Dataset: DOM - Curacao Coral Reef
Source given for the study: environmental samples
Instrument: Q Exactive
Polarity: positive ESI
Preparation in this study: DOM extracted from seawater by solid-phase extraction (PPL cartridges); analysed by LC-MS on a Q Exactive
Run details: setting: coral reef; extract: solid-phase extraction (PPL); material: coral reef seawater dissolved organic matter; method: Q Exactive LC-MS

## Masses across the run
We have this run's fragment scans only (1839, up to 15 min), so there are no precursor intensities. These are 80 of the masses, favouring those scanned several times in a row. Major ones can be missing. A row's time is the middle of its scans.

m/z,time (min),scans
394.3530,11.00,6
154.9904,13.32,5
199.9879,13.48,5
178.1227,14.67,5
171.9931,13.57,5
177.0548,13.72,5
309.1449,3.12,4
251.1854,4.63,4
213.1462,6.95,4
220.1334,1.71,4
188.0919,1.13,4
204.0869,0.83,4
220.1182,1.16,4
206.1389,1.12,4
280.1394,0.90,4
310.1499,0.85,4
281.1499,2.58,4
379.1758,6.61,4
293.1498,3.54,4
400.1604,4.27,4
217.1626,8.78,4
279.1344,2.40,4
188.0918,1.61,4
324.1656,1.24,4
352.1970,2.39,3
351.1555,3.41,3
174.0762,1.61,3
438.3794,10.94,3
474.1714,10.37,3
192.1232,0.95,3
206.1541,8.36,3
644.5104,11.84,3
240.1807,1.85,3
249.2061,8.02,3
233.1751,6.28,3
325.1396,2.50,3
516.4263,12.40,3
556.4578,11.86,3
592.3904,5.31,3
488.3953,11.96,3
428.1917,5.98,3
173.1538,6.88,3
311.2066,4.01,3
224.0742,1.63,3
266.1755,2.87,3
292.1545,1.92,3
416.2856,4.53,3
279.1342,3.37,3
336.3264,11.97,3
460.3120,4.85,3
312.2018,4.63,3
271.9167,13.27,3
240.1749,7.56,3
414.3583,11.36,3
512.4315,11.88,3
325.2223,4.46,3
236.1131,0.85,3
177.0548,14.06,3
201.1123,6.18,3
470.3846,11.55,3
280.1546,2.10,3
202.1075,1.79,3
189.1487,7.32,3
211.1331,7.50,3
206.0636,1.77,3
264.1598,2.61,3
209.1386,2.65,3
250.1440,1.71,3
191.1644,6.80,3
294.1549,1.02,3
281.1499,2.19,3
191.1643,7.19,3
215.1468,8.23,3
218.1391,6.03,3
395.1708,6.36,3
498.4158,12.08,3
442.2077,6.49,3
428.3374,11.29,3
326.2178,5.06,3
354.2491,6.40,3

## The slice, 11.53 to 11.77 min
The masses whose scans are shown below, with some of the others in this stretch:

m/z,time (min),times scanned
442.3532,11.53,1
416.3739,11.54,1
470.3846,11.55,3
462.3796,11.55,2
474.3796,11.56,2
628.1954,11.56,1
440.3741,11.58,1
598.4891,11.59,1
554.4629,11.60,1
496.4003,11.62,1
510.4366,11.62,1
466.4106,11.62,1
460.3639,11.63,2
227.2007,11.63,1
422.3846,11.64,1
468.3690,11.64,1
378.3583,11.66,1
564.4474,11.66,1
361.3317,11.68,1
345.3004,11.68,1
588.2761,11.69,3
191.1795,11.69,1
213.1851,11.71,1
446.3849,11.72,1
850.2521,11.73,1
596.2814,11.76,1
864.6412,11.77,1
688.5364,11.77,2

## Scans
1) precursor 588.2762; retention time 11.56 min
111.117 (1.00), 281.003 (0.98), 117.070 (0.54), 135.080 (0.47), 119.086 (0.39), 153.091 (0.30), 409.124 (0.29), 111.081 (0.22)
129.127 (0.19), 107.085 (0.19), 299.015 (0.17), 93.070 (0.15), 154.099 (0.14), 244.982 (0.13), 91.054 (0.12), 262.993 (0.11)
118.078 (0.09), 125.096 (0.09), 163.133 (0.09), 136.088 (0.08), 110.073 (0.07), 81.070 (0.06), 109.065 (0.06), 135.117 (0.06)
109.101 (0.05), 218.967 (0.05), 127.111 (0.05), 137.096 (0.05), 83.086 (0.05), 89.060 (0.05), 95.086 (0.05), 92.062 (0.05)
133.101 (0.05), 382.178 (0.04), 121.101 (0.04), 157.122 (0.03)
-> Low-mass fragments fit 163.133 C8H19O3+, 153.091 C9H13O2+, 137.096 C9H13O+, 135.117 C10H15+, 135.080 C9H11O+, 129.127 C8H17O+, 127.111 C8H15O+, 125.096 C8H13O+, 119.086 C9H11+, 117.070 C9H9+, 111.117 C8H15+, 111.081 C7H11O+, 109.101 C8H13+, 109.065 C7H9O+, 107.085 C8H11+, 93.070 C7H9+, 91.054 C7H7+, 83.086 C6H11+, 81.070 C6H9+. No confident formula. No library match.

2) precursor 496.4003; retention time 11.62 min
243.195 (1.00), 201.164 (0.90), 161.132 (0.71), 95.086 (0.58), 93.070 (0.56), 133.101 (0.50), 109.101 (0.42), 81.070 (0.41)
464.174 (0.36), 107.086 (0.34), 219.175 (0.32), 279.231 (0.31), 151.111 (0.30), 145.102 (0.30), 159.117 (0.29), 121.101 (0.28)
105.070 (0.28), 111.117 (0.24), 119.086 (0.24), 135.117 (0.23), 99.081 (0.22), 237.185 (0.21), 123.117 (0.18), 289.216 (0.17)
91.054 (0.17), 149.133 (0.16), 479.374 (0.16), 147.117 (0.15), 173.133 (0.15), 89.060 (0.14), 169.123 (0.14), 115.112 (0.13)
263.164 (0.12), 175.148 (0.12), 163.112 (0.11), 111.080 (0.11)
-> Ion formula C29H54NO5+; adduct and structure open.
Peak assignments:
  m/z 81.070 C6H9+
  m/z 91.054 C7H7+
  m/z 93.070 C7H9+
  m/z 95.086 C7H11+
  m/z 99.081 C6H11O+
  m/z 105.070 C8H9+
  m/z 107.086 C8H11+
  m/z 109.101 C8H13+
  m/z 111.080 C7H11O+
  m/z 111.117 C8H15+
  m/z 115.112 C7H15O+
  m/z 119.086 C9H11+
  m/z 121.101 C9H13+
  m/z 123.117 C9H15+
  m/z 133.101 C10H13+
  m/z 135.117 C10H15+
  m/z 145.102 C11H13+
  m/z 147.117 C11H15+
  m/z 149.133 C11H17+
  m/z 151.111 C10H15O+
  m/z 159.117 C12H15+
  m/z 161.132 C12H17+
  m/z 163.112 C11H15O+
  m/z 169.123 C10H17O2+
  m/z 173.133 C13H17+
  m/z 175.148 C13H19+
  m/z 201.164 C15H21+
  m/z 219.175 C15H23O+
  m/z 237.185 C15H25O2+
  m/z 243.195 C14H27O3+
  m/z 263.164 C16H23O3+
  m/z 279.231 C18H31O2+
  m/z 479.374 C29H51O5+ (loss of NH3)

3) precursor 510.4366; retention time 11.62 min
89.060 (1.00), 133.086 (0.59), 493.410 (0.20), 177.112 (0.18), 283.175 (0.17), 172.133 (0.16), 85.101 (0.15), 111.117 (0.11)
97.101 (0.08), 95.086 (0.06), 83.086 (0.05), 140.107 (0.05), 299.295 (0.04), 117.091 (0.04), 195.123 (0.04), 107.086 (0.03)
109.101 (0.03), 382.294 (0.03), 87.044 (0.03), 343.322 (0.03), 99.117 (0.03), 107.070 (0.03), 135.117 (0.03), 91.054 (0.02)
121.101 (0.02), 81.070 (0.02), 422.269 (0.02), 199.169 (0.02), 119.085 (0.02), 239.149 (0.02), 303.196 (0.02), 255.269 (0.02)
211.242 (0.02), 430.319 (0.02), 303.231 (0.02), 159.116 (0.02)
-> Likely formula C27H56O7 ([M+NH4]+, ion C27H60NO7+). Likely class: Organooxygen compounds.
Peak assignments:
  m/z 83.086 C6H11+
  m/z 85.101 C6H13+
  m/z 95.086 C7H11+
  m/z 97.101 C7H13+
  m/z 111.117 C8H15+
  m/z 172.133 C9H18NO2+
  m/z 283.175 C12H27O7+
  m/z 493.410 C27H57O7+ (loss of NH3)
Structure candidates for C27H56O7 [M+NH4]+, most likely first:
  CCCCCCCCCCCCCCCOCCOCCOCCOCCOCCOCCO (50%)
  not listed (50%)

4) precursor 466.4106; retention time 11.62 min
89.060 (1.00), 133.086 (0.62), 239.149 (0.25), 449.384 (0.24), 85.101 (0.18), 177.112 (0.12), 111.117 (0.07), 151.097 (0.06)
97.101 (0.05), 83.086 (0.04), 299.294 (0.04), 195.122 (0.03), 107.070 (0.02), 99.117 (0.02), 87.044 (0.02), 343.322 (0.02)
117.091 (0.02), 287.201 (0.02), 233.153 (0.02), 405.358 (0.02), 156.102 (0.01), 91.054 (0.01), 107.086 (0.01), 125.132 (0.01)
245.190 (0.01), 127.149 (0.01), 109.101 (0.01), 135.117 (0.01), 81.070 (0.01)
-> [M+NH4]+ of C25H52O6; a weak lead is CCCCCCCCCCCCCCCOCCOCCOCCOCCOCCO or something close to it. Likely class: Organooxygen compounds.
Peak assignments:
  m/z 83.086 C6H11+
  m/z 85.101 C6H13+
  m/z 97.101 C7H13+
  m/z 111.117 C8H15+
  m/z 151.097 C6H15O4+
  m/z 239.149 C10H23O6+
  m/z 449.384 C25H53O6+ (loss of NH3)

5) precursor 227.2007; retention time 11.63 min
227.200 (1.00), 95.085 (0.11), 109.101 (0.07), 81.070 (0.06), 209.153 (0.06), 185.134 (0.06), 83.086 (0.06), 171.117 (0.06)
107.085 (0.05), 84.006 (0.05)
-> Ion formula C14H27O2+; adduct and structure open.
Peak assignments:
  m/z 81.070 C6H9+ (loss of C8H18O2)
  m/z 83.086 C6H11+ (loss of C8H16O2)
  m/z 95.085 C7H11+ (loss of C7H16O2)
  m/z 107.085 C8H11+
  m/z 109.101 C8H13+ (loss of C6H14O2)
  m/z 227.200 C14H27O2+ precursor

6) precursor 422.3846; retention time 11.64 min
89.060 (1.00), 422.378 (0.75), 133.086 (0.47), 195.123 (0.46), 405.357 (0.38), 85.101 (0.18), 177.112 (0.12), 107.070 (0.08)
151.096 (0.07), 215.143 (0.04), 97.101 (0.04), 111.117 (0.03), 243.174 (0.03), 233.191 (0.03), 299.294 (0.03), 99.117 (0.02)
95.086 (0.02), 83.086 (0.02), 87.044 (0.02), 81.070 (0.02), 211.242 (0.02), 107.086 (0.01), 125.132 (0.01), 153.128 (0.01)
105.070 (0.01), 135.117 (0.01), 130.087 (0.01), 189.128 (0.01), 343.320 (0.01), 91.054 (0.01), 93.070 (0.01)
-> Losses from the precursor: NH3 to 405.357. Low-mass fragments fit 151.096 C6H15O4+, 133.086 C6H13O3+, 107.070 C4H11O3+, 89.060 C4H9O2+, 85.101 C6H13+. No confident formula. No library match.

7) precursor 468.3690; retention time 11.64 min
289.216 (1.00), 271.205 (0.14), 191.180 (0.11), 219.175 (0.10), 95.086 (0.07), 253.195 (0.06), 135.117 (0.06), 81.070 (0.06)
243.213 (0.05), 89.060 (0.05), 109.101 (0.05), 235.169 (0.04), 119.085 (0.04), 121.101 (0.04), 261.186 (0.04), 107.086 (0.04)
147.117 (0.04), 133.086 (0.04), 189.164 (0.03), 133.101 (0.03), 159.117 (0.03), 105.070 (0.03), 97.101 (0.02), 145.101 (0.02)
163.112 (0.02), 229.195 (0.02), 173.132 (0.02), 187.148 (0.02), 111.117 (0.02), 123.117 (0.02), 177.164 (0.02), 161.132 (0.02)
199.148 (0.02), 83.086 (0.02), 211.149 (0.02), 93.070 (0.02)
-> Likely formula C27H46O5 ([M+NH4]+, ion C27H50NO5+). Some main peaks are unassigned, so the spectrum may be mixed.

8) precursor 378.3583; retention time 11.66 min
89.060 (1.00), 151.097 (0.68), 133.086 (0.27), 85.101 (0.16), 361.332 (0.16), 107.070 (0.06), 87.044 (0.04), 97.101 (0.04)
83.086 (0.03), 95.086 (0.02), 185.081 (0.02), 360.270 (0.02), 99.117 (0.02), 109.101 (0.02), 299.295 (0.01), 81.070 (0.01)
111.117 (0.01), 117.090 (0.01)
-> [M+NH4]+ of C21H44O4; a weak lead is 2-[2-(2-pentadecoxyethoxy)ethoxy]ethanol, CCCCCCCCCCCCCCCOCCOCCOCCO or something close to it. Likely class: Organooxygen compounds.
Peak assignments:
  m/z 85.101 C6H13+
  m/z 87.044 C4H7O2+
  m/z 107.070 C4H11O3+
  m/z 151.097 C6H15O4+
  m/z 361.332 C21H45O4+ (loss of NH3)

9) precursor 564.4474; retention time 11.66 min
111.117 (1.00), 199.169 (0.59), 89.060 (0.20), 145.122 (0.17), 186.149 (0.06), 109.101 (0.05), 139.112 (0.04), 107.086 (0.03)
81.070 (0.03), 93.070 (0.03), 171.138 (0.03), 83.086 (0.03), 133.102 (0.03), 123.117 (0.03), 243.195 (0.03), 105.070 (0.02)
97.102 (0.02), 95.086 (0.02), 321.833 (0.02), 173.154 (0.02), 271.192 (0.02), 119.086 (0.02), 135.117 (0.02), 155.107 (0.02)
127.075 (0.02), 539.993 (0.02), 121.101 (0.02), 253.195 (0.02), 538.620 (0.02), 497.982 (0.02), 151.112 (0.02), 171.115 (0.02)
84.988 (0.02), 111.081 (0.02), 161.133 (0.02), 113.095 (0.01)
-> Formula candidates: C30H62NO8+, score 0.82. Top candidate: [M+NH4]+ of C30H58O8. Under C30H62NO8+: peaks explained: 199.169 C12H23O2+, 186.149 C10H20NO2+, 145.122 C8H17O2+, 111.117 C8H15+, 109.101 C8H13+. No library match.

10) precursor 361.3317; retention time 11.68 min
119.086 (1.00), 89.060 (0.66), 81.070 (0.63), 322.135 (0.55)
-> Elutes with scan 8, and together they fit one molecule, C21H44O4, as [M+NH4]+ there and [M+H]+ here. [M+H]+ of C21H44O4; a weak lead is 2-[2-(2-pentadecoxyethoxy)ethoxy]ethanol, CCCCCCCCCCCCCCCOCCOCCOCCO or something close to it. Likely class: Organooxygen compounds. This scan alone may not settle the call.
Peak assignments:
  m/z 81.070 C6H9+
  m/z 119.086 C9H11+
Structure candidates for C21H44O4 [M+H]+, most likely first:
  2-[2-(2-pentadecoxyethoxy)ethoxy]ethanol, CCCCCCCCCCCCCCCOCCOCCOCCO (38%)
  not listed (62%)

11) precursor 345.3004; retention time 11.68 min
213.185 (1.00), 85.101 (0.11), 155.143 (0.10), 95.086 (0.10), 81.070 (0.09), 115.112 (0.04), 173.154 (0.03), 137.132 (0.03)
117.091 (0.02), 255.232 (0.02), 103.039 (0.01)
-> Likely formula C20H40O4 ([M+H]+, ion C20H41O4+). Likely class: Fatty Acyls.
Peak assignments:
  m/z 81.070 C6H9+
  m/z 85.101 C6H13+
  m/z 95.086 C7H11+
  m/z 155.143 C10H19O+ (loss of C10H22O3)
  m/z 213.185 C13H25O2+ (loss of C7H16O2)

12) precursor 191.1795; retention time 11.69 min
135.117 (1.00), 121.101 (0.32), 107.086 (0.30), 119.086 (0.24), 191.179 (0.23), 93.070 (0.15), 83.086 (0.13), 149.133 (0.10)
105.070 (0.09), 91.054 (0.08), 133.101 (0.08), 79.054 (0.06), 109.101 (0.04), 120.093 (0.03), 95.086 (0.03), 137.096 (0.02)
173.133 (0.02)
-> Ion formula C14H23+; adduct and structure open.
Peak assignments:
  m/z 79.054 C6H7+ (loss of C8H16)
  m/z 83.086 C6H11+ (loss of C8H12)
  m/z 91.054 C7H7+ (loss of C7H16)
  m/z 93.070 C7H9+ (loss of C7H14)
  m/z 105.070 C8H9+ (loss of C6H14)
  m/z 107.086 C8H11+ (loss of C6H12)
  m/z 109.101 C8H13+ (loss of C6H10)
  m/z 119.086 C9H11+ (loss of C5H12)
  m/z 121.101 C9H13+ (loss of C5H10)
  m/z 133.101 C10H13+ (loss of C4H10)
  m/z 135.117 C10H15+ (loss of C4H8)
  m/z 149.133 C11H17+ (loss of C3H6)
  m/z 191.179 C14H23+ precursor

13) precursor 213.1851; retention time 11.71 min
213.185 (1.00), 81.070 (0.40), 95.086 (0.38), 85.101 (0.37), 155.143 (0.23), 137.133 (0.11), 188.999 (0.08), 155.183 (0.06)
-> Ion formula C13H25O2+; adduct and structure open. Possibly formed in the source.
Peak assignments:
  m/z 81.070 C6H9+ (loss of C7H16O2)
  m/z 85.101 C6H13+ (loss of C7H12O2)
  m/z 95.086 C7H11+ (loss of C6H14O2)
  m/z 137.133 C10H17+ (loss of C3H8O2)
  m/z 155.143 C10H19O+ (loss of C3H6O)
  m/z 213.185 C13H25O2+ precursor

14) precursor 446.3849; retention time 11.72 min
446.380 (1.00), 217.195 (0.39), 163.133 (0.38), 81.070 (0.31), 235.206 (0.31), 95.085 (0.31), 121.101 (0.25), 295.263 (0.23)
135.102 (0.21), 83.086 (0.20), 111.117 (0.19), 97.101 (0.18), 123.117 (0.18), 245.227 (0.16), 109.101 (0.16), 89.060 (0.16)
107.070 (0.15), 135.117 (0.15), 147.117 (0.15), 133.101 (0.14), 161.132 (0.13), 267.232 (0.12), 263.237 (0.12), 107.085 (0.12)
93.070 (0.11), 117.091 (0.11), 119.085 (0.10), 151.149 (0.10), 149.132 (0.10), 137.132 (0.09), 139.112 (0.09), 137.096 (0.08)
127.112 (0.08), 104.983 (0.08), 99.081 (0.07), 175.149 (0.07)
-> Formula candidates: C25H52NO5+, score 0.80. Under C25H52NO5+: assigned ions: 245.227 C18H29+, 235.206 C16H27O+, 217.195 C16H25+, 175.149 C13H19+, 163.133 C8H19O3+, 161.132 C12H17+, 151.149 C11H19+, 149.132 C11H17+, 147.117 C11H15+, 139.112 C9H15O+, 137.132 C10H17+, 137.096 C9H13O+, 135.117 C10H15+, 135.102 C6H15O3+, 133.101 C10H13+, 127.112 C8H15O+, 123.117 C9H15+, 121.101 C9H13+, 119.085 C9H11+, 117.091 C6H13O2+, 111.117 C8H15+, 109.101 C8H13+, 107.085 C8H11+, 107.070 C4H11O3+, 104.983 C2HO5+, 99.081 C6H11O+, 97.101 C7H13+, 95.085 C7H11+, 93.070 C7H9+, 83.086 C6H11+, 81.070 C6H9+. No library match.

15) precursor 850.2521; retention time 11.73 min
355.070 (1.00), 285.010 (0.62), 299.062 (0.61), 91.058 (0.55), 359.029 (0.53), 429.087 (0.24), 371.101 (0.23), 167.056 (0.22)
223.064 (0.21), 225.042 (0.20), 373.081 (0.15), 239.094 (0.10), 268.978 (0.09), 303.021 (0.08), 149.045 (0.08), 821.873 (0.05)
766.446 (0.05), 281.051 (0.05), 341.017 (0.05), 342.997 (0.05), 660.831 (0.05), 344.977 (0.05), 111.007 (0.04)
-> Likely siloxane background ion.

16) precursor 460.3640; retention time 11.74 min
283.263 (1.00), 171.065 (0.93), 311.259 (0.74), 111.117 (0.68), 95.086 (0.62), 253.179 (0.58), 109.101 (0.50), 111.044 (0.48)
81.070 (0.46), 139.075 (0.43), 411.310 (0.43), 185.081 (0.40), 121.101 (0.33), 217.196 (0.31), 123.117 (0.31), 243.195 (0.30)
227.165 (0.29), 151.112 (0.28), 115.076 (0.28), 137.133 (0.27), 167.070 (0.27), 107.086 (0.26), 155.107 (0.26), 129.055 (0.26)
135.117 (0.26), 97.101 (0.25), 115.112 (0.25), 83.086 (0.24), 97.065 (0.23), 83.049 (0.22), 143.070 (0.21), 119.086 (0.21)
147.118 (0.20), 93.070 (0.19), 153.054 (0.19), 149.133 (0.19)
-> Likely formula C25H46O6 ([M+NH4]+, ion C25H50NO6+). Likely class: Fatty Acyls. This scan alone may not settle the call.
Peak assignments:
  m/z 81.070 C6H9+
  m/z 83.049 C5H7O+
  m/z 83.086 C6H11+
  m/z 93.070 C7H9+
  m/z 95.086 C7H11+
  m/z 97.065 C6H9O+
  m/z 97.101 C7H13+
  m/z 107.086 C8H11+
  m/z 109.101 C8H13+
  m/z 111.044 C6H7O2+
  m/z 111.117 C8H15+
  m/z 115.076 C6H11O2+
  m/z 115.112 C7H15O+
  m/z 119.086 C9H11+
  m/z 121.101 C9H13+
  m/z 123.117 C9H15+
  m/z 129.055 C6H9O3+
  m/z 135.117 C10H15+
  m/z 137.133 C10H17+
  m/z 139.075 C8H11O2+
  m/z 143.070 C7H11O3+
  m/z 147.118 C11H15+
  m/z 149.133 C11H17+
  m/z 151.112 C10H15O+
  m/z 153.054 C8H9O3+
  m/z 155.107 C9H15O2+
  m/z 167.070 C9H11O3+
  m/z 171.065 C8H11O4+
  m/z 185.081 C9H13O4+
  m/z 217.196 C16H25+
  m/z 227.165 C13H23O3+
  m/z 243.195 C14H27O3+
  m/z 253.179 C15H25O3+
  m/z 283.263 C18H35O2+ (loss of C7H15NO4)
  m/z 411.310 C24H43O5+

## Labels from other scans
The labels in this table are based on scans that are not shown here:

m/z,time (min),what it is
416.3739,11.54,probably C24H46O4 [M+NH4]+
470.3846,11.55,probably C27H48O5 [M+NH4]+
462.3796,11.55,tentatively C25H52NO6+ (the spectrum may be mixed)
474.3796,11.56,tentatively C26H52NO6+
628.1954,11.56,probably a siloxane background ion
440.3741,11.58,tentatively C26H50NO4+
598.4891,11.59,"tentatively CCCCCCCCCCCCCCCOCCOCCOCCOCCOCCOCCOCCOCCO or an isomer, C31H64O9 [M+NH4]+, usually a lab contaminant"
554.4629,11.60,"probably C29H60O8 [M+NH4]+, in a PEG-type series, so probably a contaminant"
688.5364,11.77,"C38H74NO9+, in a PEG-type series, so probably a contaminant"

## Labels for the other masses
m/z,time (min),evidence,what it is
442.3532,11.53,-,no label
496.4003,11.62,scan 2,"C29H54NO5+, in a PEG-type series, so probably a contaminant"
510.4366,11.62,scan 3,"probably C27H56O7 [M+NH4]+, in a PEG-type series, so probably a contaminant"
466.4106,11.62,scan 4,"tentatively CCCCCCCCCCCCCCCOCCOCCOCCOCCOCCO or an isomer, C25H52O6 [M+NH4]+, usually a lab contaminant"
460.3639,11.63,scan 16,probably C25H46O6 [M+NH4]+
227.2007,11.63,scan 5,C14H27O2+
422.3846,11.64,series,"probably a PEG-type polymer or detergent, in a series with steps of C2H4O"
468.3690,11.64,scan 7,probably C27H46O5 [M+NH4]+ (the spectrum may be mixed)
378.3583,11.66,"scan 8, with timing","probably [M+NH4]+ of the molecule that gives 361.3317 (tentatively 2-[2-(2-pentadecoxyethoxy)ethoxy]ethanol or an isomer), usually a lab contaminant"
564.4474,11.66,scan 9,no label
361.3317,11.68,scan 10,"tentatively 2-[2-(2-pentadecoxyethoxy)ethoxy]ethanol or an isomer, C21H44O4 [M+H]+, usually a lab contaminant"
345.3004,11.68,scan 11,probably C20H40O4 [M+H]+
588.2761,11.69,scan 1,no label
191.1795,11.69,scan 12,C14H23+
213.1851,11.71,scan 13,C13H25O2+
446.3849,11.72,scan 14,no label
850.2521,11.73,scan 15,probably a siloxane background ion
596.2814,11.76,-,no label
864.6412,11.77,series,"probably a PEG-type polymer or detergent, in a series with steps of C2H4O"

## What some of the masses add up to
- At 11.68 min, 2 masses probably come from one molecule, tentatively 2-[2-(2-pentadecoxyethoxy)ethoxy]ethanol or an isomer (C21H44O4), usually a lab contaminant: 361.3317 [M+H]+ and 378.3583 [M+NH4]+.